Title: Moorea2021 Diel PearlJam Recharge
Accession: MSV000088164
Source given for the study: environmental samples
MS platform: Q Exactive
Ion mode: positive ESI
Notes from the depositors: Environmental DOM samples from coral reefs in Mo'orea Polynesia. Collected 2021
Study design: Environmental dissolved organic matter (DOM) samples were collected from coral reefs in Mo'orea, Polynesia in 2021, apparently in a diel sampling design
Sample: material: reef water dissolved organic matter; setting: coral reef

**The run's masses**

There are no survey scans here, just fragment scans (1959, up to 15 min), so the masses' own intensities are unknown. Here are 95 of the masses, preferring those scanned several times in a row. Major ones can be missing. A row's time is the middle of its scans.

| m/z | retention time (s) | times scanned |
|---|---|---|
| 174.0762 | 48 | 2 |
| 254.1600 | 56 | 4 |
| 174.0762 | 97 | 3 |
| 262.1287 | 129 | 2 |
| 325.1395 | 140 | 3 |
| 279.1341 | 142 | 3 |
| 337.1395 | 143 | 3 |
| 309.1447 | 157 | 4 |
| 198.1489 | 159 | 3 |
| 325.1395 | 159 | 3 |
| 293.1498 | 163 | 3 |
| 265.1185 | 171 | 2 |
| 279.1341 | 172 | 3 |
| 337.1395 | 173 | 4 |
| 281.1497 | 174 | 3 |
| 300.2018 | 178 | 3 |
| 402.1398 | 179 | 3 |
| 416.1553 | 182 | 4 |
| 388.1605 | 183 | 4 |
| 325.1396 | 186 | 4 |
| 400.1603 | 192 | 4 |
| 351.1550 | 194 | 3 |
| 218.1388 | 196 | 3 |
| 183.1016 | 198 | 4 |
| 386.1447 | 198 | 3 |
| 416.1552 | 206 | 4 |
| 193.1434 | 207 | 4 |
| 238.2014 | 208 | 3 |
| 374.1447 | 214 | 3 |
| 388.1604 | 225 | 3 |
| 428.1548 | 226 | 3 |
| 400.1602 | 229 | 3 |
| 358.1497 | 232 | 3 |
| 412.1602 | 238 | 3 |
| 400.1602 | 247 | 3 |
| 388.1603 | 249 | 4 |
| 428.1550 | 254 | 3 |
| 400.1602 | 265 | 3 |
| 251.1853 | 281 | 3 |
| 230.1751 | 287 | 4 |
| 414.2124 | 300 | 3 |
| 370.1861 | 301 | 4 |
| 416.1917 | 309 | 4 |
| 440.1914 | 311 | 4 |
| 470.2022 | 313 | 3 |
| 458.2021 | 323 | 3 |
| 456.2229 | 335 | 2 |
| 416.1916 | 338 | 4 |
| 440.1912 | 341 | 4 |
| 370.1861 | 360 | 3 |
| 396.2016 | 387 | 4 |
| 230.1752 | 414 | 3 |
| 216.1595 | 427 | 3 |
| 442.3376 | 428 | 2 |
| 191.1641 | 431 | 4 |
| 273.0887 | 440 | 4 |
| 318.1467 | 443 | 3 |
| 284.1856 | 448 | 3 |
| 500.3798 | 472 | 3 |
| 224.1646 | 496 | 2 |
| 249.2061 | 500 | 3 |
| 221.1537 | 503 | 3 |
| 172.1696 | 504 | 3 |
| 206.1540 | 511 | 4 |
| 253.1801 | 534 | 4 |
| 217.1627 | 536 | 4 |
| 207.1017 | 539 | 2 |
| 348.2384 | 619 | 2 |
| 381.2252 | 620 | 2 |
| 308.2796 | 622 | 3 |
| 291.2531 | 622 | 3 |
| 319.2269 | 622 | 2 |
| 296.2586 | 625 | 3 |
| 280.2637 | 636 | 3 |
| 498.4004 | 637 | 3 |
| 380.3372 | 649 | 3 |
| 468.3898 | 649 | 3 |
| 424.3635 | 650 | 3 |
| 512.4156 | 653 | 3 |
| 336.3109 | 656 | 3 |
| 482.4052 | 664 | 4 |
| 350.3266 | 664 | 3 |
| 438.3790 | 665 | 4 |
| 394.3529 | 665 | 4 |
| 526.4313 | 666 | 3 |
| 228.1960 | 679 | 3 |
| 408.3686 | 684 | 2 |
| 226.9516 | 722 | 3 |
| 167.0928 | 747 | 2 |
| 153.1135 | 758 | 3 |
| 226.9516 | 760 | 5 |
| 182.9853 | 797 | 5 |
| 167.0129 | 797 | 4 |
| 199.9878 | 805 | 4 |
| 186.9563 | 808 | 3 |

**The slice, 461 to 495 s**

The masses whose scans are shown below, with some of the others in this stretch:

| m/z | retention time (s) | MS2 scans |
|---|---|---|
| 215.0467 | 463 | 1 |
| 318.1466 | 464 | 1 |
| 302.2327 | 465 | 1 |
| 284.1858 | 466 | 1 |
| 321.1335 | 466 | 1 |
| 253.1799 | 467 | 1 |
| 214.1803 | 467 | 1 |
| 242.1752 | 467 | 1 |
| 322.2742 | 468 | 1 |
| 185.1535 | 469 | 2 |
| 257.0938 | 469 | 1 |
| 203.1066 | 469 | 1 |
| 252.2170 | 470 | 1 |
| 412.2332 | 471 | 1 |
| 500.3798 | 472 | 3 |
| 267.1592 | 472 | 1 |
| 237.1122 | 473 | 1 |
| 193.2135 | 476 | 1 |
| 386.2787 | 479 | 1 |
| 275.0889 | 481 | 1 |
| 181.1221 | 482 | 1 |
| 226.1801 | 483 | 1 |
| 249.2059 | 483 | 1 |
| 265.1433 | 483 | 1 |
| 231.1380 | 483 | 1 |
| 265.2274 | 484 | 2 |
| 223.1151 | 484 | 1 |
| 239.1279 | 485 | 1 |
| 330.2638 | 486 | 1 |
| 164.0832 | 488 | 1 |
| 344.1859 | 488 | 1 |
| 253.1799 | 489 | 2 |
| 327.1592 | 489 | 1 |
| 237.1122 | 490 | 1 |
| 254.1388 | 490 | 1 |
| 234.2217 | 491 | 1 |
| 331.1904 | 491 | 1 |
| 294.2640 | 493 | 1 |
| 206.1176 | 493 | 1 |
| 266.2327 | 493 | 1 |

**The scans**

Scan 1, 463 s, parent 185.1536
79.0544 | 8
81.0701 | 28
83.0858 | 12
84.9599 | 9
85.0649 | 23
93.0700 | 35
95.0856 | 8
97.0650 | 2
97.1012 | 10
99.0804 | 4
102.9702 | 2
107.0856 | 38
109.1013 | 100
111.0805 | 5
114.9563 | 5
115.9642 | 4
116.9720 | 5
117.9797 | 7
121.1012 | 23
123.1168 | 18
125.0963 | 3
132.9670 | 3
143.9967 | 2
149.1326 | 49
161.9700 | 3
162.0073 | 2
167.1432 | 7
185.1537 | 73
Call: Ion C11H21O2+, likely [M+H]+ of C11H20O2; structure open.
Peak formulas, by exact mass: 185.1537 C11H21O2+ (precursor); 167.1432 C11H19O+ (loss of H2O); 149.1326 C11H17+ (loss of 2 H2O); 123.1168 C9H15+ (loss of C2H6O2); 121.1012 C9H13+; 111.0805 C7H11O+ (loss of C4H10O); 109.1013 C8H13+ (loss of C3H8O2); 107.0856 C8H11+; 97.1012 C7H13+ (loss of C4H8O2); 95.0856 C7H11+ (loss of C4H10O2); 93.0700 C7H9+; 85.0649 C5H9O+; 83.0858 C6H11+; 81.0701 C6H9+; 79.0544 C6H7+

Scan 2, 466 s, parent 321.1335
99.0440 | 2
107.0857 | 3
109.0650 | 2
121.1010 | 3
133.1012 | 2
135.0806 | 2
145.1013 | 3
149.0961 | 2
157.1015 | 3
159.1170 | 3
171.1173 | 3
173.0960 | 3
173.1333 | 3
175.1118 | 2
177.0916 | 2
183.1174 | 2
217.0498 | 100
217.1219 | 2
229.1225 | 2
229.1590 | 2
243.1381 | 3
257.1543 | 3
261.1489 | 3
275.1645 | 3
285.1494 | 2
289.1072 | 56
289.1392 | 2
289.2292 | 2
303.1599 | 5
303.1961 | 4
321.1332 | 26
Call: Ion C17H21O6+, likely [M+H]+ of C17H20O6; structure open.
Peak formulas, by exact mass: 321.1332 C17H21O6+ (precursor); 289.1072 C16H17O5+ (loss of CH4O); 217.0498 C12H9O4+

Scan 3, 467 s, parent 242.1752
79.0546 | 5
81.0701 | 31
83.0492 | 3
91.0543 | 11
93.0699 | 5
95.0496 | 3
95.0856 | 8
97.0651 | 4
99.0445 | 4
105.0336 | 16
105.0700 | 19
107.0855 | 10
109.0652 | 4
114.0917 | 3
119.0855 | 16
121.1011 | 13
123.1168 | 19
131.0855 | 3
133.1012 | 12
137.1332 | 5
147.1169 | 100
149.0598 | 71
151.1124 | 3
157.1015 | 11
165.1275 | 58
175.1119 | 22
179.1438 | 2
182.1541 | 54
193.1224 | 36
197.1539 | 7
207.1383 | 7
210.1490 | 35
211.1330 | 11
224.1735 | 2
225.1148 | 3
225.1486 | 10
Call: Composition C13H24NO3+; not identified further.
Peak formulas, by exact mass: 225.1486 C13H21O3+ (loss of NH3); 211.1330 C12H19O3+ (loss of CH5N); 210.1490 C12H20NO2+ (loss of CH4O); 207.1383 C13H19O2+ (loss of H2O + NH3); 197.1539 C12H21O2+ (loss of CH3NO); 193.1224 C12H17O2+; 182.1541 C11H20NO+ (loss of C2H4O2); 175.1119 C12H15O+; 165.1275 C11H17O+ (loss of C2H7NO2); 157.1015 C12H13+; 147.1169 C11H15+; 137.1332 C10H17+; 133.1012 C10H13+; 123.1168 C9H15+; 121.1011 C9H13+; 119.0855 C9H11+; 109.0652 C7H9O+; 107.0855 C8H11+; 105.0700 C8H9+; 105.0336 C7H5O+; 99.0445 C5H7O2+; 97.0651 C6H9O+; 95.0856 C7H11+; 93.0699 C7H9+; 91.0543 C7H7+; 81.0701 C6H9+; 79.0546 C6H7+

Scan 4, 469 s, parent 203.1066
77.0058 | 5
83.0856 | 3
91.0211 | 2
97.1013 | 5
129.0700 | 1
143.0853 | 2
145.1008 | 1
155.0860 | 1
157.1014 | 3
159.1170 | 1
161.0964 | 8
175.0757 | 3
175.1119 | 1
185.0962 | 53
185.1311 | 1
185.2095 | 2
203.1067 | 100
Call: Composition C13H15O2+; not identified further.
Peak formulas, by exact mass: 203.1067 C13H15O2+ (precursor); 185.0962 C13H13O+ (loss of H2O); 175.0757 C11H11O2+ (loss of C2H4); 161.0964 C11H13O+ (loss of C2H2O); 157.1014 C12H13+ (loss of CH2O2); 143.0853 C11H11+ (loss of C2H4O2); 83.0856 C6H11+

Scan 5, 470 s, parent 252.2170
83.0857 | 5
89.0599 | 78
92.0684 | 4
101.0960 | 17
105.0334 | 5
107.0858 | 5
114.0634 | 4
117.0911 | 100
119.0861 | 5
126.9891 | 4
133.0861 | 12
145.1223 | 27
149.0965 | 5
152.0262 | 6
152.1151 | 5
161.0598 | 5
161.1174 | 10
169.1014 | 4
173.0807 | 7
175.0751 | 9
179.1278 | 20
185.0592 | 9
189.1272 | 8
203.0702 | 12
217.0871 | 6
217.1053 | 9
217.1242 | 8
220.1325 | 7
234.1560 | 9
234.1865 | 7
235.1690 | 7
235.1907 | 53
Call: Ion C12H30NO4+, likely [M+NH4]+ of C12H26O4; structure open.
Peak formulas, by exact mass: 235.1907 C12H27O4+ (loss of NH3); 179.1278 C8H19O4+ (loss of C4H11N); 133.0861 C6H13O3+; 119.0861 C9H11+; 117.0911 C6H13O2+; 107.0858 C8H11+; 101.0960 C6H13O+; 89.0599 C4H9O2+; 83.0857 C6H11+
Structure candidates for C12H26O4 [M+NH4]+, most likely first: 1-[2-[2-(2-ethoxyethoxy)ethoxy]ethoxy]butane, CCCCOCCOCCOCCOCC (in silico), p=11%; none of these, p=89%

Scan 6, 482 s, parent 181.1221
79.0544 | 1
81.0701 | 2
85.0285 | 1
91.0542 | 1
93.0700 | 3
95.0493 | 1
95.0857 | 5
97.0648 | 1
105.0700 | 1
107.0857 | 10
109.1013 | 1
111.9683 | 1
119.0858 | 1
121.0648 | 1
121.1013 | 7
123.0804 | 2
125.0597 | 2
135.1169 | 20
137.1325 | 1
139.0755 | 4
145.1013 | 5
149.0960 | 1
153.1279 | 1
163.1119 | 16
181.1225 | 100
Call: Neutral formula C11H16O2 ([M+H]+); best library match Dihydroactinidiolide, SMILES O=C1C=C2C(C)(C)CCCC2(C)O1.
Peak formulas, by exact mass: 181.1225 C11H17O2+ (precursor); 163.1119 C11H15O+ (loss of H2O); 153.1279 C10H17O+ (loss of CO); 145.1013 C11H13+ (loss of 2 H2O); 139.0755 C8H11O2+ (loss of C3H6); 137.1325 C10H17+ (loss of CO2); 135.1169 C10H15+ (loss of CH2O2); 125.0597 C7H9O2+ (loss of C4H8); 123.0804 C8H11O+ (loss of C3H6O); 121.1013 C9H13+ (loss of C2H4O2); 121.0648 C8H9O+ (loss of C3H8O); 119.0858 C9H11+ (loss of C2H6O2); 109.1013 C8H13+ (loss of C3H4O2); 107.0857 C8H11+ (loss of C3H6O2); 105.0700 C8H9+ (loss of C3H8O2); 97.0648 C6H9O+ (loss of C5H8O); 95.0857 C7H11+ (loss of C4H6O2); 93.0700 C7H9+ (loss of C4H8O2); 91.0542 C7H7+ (loss of C4H10O2); 81.0701 C6H9+; 79.0544 C6H7+

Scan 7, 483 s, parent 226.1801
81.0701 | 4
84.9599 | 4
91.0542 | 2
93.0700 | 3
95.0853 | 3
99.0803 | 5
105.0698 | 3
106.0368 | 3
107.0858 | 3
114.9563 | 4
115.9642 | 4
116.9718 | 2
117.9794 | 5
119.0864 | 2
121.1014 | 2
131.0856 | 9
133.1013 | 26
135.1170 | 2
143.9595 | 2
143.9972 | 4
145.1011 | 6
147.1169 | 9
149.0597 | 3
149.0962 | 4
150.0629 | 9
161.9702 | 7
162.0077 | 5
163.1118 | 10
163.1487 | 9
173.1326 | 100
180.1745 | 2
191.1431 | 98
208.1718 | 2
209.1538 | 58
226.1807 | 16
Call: Composition C13H24NO2+; not identified further.
Peak formulas, by exact mass: 226.1807 C13H24NO2+ (precursor); 209.1538 C13H21O2+ (loss of NH3); 191.1431 C13H19O+ (loss of H2O + NH3); 173.1326 C13H17+ (loss of 2 H2O + NH3); 163.1487 C12H19+ (loss of CH5NO2); 163.1118 C11H15O+; 149.0962 C10H13O+; 147.1169 C11H15+; 145.1011 C11H13+; 133.1013 C10H13+; 131.0856 C10H11+; 99.0803 C6H11O+; 81.0701 C6H9+

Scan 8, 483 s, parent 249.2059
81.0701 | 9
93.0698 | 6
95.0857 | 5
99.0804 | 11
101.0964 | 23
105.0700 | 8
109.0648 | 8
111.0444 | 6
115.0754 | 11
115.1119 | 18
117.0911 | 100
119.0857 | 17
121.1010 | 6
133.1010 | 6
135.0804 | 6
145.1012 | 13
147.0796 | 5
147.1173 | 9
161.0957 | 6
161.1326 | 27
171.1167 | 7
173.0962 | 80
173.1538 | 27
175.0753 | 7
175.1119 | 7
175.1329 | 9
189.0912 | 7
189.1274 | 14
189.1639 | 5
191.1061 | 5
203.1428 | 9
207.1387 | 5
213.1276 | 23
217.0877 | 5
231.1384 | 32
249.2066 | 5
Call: Ion C13H29O4+, likely [M+H]+ of C13H28O4; structure open.
Peak formulas, by exact mass: 249.2066 C13H29O4+ (precursor); 175.1329 C9H19O3+ (loss of C4H10O); 173.1538 C10H21O2+ (loss of C3H8O2); 161.1326 C12H17+; 147.1173 C11H15+; 133.1010 C10H13+; 121.1010 C9H13+; 119.0857 C9H11+; 117.0911 C6H13O2+; 115.1119 C7H15O+; 115.0754 C6H11O2+; 109.0648 C7H9O+; 105.0700 C8H9+; 101.0964 C6H13O+; 99.0804 C6H11O+; 95.0857 C7H11+; 93.0698 C7H9+; 81.0701 C6H9+

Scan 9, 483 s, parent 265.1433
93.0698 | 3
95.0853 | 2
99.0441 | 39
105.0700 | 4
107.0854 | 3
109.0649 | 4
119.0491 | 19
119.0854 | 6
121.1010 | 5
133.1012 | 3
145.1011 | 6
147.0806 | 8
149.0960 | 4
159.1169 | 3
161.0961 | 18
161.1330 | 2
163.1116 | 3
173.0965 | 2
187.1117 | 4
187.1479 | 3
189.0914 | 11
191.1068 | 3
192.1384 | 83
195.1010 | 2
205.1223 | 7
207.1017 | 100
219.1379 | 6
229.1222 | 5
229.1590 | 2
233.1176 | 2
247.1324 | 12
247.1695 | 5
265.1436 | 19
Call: Composition C15H21O4+; not identified further.
Peak formulas, by exact mass: 265.1436 C15H21O4+ (precursor); 247.1324 C15H19O3+ (loss of H2O); 229.1222 C15H17O2+ (loss of 2 H2O); 219.1379 C14H19O2+ (loss of CH2O2); 207.1017 C12H15O3+ (loss of C3H6O); 205.1223 C13H17O2+ (loss of C2H4O2); 189.0914 C12H13O2+ (loss of C3H8O2); 161.0961 C11H13O+; 147.0806 C10H11O+; 145.1011 C11H13+; 121.1010 C9H13+; 119.0854 C9H11+; 119.0491 C8H7O+; 105.0700 C8H9+; 99.0441 C5H7O2+

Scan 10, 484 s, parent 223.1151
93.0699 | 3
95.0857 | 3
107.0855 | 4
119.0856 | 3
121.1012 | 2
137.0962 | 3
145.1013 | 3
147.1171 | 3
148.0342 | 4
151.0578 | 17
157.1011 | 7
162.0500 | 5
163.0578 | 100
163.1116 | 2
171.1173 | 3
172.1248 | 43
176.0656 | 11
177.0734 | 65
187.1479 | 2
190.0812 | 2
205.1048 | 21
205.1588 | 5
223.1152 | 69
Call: Composition C13H19OS+; not identified further. Likely class: Thiophenols.
Peak formulas, by exact mass: 223.1152 C13H19OS+ (precursor); 205.1048 C13H17S+ (loss of H2O); 177.0734 C11H13S+ (loss of C2H6O); 176.0656 C11H12S+•; 172.1248 C13H16+•; 163.0578 C10H11S+ (loss of C3H8O); 157.1011 C12H13+; 151.0578 C9H11S+ (loss of C4H8O); 107.0855 C8H11+

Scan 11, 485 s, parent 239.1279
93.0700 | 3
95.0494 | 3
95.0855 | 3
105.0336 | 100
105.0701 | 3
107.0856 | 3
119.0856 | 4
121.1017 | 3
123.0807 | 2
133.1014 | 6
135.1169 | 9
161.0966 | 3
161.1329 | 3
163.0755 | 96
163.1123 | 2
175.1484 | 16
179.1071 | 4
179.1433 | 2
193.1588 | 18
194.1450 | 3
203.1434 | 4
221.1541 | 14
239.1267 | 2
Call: Ion C13H19O4+, likely [M+H]+ of C13H18O4; structure open.
Peak formulas, by exact mass: 239.1267 C13H19O4+ (precursor); 179.1071 C11H15O2+ (loss of C2H4O2); 163.0755 C10H11O2+ (loss of C3H8O2); 135.1169 C10H15+; 133.1014 C10H13+; 119.0856 C9H11+; 105.0336 C7H5O+

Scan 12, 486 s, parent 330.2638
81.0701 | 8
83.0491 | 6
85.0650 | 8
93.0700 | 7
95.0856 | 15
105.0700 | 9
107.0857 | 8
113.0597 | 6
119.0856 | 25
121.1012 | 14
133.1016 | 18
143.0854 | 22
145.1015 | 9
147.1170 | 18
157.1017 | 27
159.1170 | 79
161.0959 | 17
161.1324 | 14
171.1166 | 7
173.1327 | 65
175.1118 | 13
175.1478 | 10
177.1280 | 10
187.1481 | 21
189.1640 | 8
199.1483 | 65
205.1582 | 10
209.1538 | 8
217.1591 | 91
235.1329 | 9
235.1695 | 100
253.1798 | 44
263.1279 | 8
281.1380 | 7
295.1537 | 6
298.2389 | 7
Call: Ion C18H36NO4+, likely [M+NH4]+ of C18H32O4; structure open.
Peak formulas, by exact mass: 298.2389 C17H32NO3+ (loss of CH4O); 253.1798 C15H25O3+; 235.1695 C15H23O2+; 217.1591 C15H21O+; 199.1483 C15H19+; 177.1280 C12H17O+; 175.1478 C13H19+; 175.1118 C12H15O+; 173.1327 C13H17+; 171.1166 C13H15+; 161.1324 C12H17+; 161.0959 C11H13O+; 159.1170 C12H15+; 157.1017 C12H13+; 147.1170 C11H15+; 145.1015 C11H13+; 143.0854 C11H11+; 133.1016 C10H13+; 121.1012 C9H13+; 119.0856 C9H11+; 113.0597 C6H9O2+; 107.0857 C8H11+; 105.0700 C8H9+; 95.0856 C7H11+; 93.0700 C7H9+; 85.0650 C5H9O+; 83.0491 C5H7O+; 81.0701 C6H9+

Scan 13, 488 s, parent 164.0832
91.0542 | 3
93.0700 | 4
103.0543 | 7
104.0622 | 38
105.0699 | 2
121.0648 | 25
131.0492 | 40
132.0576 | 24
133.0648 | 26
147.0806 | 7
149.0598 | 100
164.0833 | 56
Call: Level 4: C10H12O2+.
Peak formulas, by exact mass: 164.0833 C10H12O2+ (precursor); 149.0598 C9H9O2+ (loss of CH3); 147.0806 C10H11O+ (loss of HO); 133.0648 C9H9O+ (loss of CH3O); 132.0576 C9H8O+•; 131.0492 C9H7O+; 121.0648 C8H9O+ (loss of C2H3O); 104.0622 C8H8+•; 103.0543 C8H7+ (loss of C2H5O2); 93.0700 C7H9+ (loss of C3H3O2)

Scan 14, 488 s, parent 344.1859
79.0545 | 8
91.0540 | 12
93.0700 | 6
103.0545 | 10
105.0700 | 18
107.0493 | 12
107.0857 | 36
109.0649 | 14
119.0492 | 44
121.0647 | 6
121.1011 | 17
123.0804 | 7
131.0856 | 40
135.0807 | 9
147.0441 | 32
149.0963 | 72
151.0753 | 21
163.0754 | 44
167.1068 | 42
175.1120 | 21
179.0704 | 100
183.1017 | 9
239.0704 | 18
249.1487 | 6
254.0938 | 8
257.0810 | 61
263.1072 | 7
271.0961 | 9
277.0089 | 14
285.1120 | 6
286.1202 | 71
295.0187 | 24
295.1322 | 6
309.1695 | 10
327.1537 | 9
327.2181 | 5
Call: Composition C20H26NO4+; not identified further.
Peak formulas, by exact mass: 295.1322 C19H19O3+; 286.1202 C17H18O4+•; 285.1120 C17H17O4+ (loss of C3H9N); 271.0961 C16H15O4+ (loss of C4H11N); 263.1072 C18H15O2+; 257.0810 C15H13O4+ (loss of C5H13N); 249.1487 C15H21O3+ (loss of C5H5NO); 183.1017 C10H15O3+; 179.0704 C10H11O3+; 175.1120 C12H15O+; 167.1068 C10H15O2+; 163.0754 C10H11O2+; 151.0753 C9H11O2+; 149.0963 C10H13O+; 147.0441 C9H7O2+; 135.0807 C9H11O+; 131.0856 C10H11+; 123.0804 C8H11O+; 121.1011 C9H13+; 121.0647 C8H9O+; 119.0492 C8H7O+; 109.0649 C7H9O+; 107.0857 C8H11+; 107.0493 C7H7O+; 105.0700 C8H9+; 103.0545 C8H7+; 93.0700 C7H9+; 91.0540 C7H7+; 79.0545 C6H7+

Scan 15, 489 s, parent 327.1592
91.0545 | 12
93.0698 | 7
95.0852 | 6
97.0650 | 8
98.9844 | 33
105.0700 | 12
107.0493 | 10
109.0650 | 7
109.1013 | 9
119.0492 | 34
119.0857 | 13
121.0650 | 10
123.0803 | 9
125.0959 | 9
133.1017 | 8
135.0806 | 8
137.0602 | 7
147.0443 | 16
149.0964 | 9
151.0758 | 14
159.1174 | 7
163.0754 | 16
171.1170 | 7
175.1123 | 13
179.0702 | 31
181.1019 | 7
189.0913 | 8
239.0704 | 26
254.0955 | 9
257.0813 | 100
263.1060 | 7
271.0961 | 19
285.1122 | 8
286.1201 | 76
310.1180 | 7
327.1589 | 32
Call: Composition C20H23O4+; not identified further.
Peak formulas, by exact mass: 327.1589 C20H23O4+ (precursor); 286.1201 C17H18O4+•; 285.1122 C17H17O4+ (loss of C3H6); 271.0961 C16H15O4+ (loss of C4H8); 263.1060 C18H15O2+; 257.0813 C15H13O4+ (loss of C5H10); 239.0704 C15H11O3+ (loss of C5H12O); 189.0913 C12H13O2+; 181.1019 C14H13+; 179.0702 C10H11O3+; 175.1123 C12H15O+; 171.1170 C13H15+; 163.0754 C10H11O2+; 159.1174 C12H15+; 151.0758 C9H11O2+; 149.0964 C10H13O+; 147.0443 C9H7O2+; 137.0602 C8H9O2+; 135.0806 C9H11O+; 133.1017 C10H13+; 125.0959 C8H13O+; 123.0803 C8H11O+; 121.0650 C8H9O+; 119.0857 C9H11+; 119.0492 C8H7O+; 109.1013 C8H13+; 109.0650 C7H9O+; 107.0493 C7H7O+; 105.0700 C8H9+; 97.0650 C6H9O+; 95.0852 C7H11+; 93.0698 C7H9+; 91.0545 C7H7+

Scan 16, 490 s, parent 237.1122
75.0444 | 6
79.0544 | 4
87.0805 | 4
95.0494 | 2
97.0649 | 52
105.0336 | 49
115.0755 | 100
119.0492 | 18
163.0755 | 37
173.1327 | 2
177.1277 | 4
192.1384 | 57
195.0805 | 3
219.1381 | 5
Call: Ion C13H17O4+, likely [M+H]+ of C13H16O4; structure open.
Peak formulas, by exact mass: 163.0755 C10H11O2+ (loss of C3H6O2); 119.0492 C8H7O+; 115.0755 C6H11O2+; 105.0336 C7H5O+; 97.0649 C6H9O+; 87.0805 C5H11O+; 75.0444 C3H7O2+

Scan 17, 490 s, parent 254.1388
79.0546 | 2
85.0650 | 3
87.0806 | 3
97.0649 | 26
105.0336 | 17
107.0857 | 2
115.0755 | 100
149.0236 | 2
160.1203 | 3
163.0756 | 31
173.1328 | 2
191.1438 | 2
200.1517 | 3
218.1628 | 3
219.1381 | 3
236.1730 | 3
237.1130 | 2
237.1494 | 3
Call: Appears at about the same time as scan 16, and the two masses fit one molecule, C13H16O4, as [M+H]+ there and [M+NH4]+ here. That would make the ion C13H20NO4+.
Peak formulas, by exact mass: 163.0756 C10H11O2+ (loss of C3H9NO2); 115.0755 C6H11O2+; 105.0336 C7H5O+; 97.0649 C6H9O+

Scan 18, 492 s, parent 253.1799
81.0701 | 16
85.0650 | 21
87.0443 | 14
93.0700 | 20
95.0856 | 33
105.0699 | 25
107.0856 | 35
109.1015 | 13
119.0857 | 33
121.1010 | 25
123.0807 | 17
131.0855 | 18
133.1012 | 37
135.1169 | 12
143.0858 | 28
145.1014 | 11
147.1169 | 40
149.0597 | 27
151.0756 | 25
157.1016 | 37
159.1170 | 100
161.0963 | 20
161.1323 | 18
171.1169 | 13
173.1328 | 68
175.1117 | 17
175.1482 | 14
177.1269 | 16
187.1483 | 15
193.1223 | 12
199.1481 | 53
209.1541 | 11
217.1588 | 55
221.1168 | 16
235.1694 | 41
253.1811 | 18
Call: Ion C15H25O3+, likely [M+H]+ of C15H24O3; structure open.
Peak formulas, by exact mass: 253.1811 C15H25O3+ (precursor); 235.1694 C15H23O2+ (loss of H2O); 217.1588 C15H21O+ (loss of 2 H2O); 209.1541 C13H21O2+ (loss of C2H4O); 199.1481 C15H19+ (loss of 3 H2O); 193.1223 C12H17O2+ (loss of C3H8O); 187.1483 C14H19+; 177.1269 C12H17O+ (loss of C3H8O2); 175.1482 C13H19+ (loss of C2H6O3); 175.1117 C12H15O+; 173.1328 C13H17+; 171.1169 C13H15+; 161.1323 C12H17+ (loss of C3H8O3); 159.1170 C12H15+; 157.1016 C12H13+; 151.0756 C9H11O2+; 147.1169 C11H15+; 135.1169 C10H15+; 133.1012 C10H13+; 131.0855 C10H11+; 123.0807 C8H11O+; 121.1010 C9H13+; 119.0857 C9H11+; 109.1015 C8H13+; 107.0856 C8H11+; 105.0699 C8H9+; 95.0856 C7H11+; 93.0700 C7H9+; 87.0443 C4H7O2+; 85.0650 C5H9O+; 81.0701 C6H9+

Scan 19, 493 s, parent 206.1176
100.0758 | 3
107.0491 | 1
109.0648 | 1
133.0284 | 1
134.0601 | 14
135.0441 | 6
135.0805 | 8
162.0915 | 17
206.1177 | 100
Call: Composition C12H16NO2+; not identified further.
Peak formulas, by exact mass: 206.1177 C12H16NO2+ (precursor); 162.0915 C10H12NO+ (loss of C2H4O); 135.0805 C9H11O+ (loss of C3H5NO); 135.0441 C8H7O2+ (loss of C4H9N); 134.0601 C8H8NO+ (loss of C4H8O); 133.0284 C8H5O2+ (loss of C4H11N); 109.0648 C7H9O+ (loss of C5H7NO); 100.0758 C5H10NO+

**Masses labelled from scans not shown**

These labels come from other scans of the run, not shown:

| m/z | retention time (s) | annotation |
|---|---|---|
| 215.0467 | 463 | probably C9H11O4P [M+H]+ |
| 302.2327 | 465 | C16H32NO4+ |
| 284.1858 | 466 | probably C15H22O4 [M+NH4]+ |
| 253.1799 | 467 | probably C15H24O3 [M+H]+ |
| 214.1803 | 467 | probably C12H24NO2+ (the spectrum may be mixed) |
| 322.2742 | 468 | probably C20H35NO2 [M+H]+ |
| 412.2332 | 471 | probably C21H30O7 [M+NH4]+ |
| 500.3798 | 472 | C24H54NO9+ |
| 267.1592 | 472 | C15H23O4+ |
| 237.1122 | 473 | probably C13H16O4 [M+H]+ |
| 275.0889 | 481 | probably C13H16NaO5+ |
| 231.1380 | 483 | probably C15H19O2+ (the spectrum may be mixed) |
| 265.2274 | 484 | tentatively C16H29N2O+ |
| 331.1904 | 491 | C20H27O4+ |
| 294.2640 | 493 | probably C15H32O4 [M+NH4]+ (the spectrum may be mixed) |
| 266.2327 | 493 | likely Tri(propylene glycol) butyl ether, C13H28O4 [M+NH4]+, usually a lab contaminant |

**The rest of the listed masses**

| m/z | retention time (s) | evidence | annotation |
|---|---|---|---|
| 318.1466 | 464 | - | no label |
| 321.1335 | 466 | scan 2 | probably C17H20O6 [M+H]+ |
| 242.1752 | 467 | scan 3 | C13H24NO3+ |
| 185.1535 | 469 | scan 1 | probably C11H20O2 [M+H]+ |
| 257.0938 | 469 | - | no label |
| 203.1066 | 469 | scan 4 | C13H15O2+ |
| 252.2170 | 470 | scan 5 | probably C12H26O4 [M+NH4]+ |
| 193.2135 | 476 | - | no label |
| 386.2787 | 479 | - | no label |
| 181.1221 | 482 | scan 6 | putatively Dihydroactinidiolide, C11H16O2 [M+H]+ |
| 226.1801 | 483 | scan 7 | C13H24NO2+ |
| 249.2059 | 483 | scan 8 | probably C13H28O4 [M+H]+ |
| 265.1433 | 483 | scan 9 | C15H21O4+ |
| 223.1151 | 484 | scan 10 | C13H19OS+ |
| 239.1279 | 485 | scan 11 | probably C13H18O4 [M+H]+ |
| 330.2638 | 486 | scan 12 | probably C18H32O4 [M+NH4]+ |
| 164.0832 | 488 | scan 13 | C10H12O2+ |
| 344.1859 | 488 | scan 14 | C20H26NO4+ |
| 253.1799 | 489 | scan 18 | probably C15H24O3 [M+H]+ |
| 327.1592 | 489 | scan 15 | C20H23O4+ |
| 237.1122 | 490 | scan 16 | probably C13H16O4 [M+H]+ |
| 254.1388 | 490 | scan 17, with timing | probably [M+NH4]+ of the molecule that gives 237.1122 (C13H16O4) |
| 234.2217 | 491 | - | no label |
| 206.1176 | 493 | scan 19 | C12H16NO2+ |

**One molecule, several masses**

- At 490 s, 2 masses probably come from one molecule, C13H16O4: 237.1122 [M+H]+ and 254.1388 [M+NH4]+.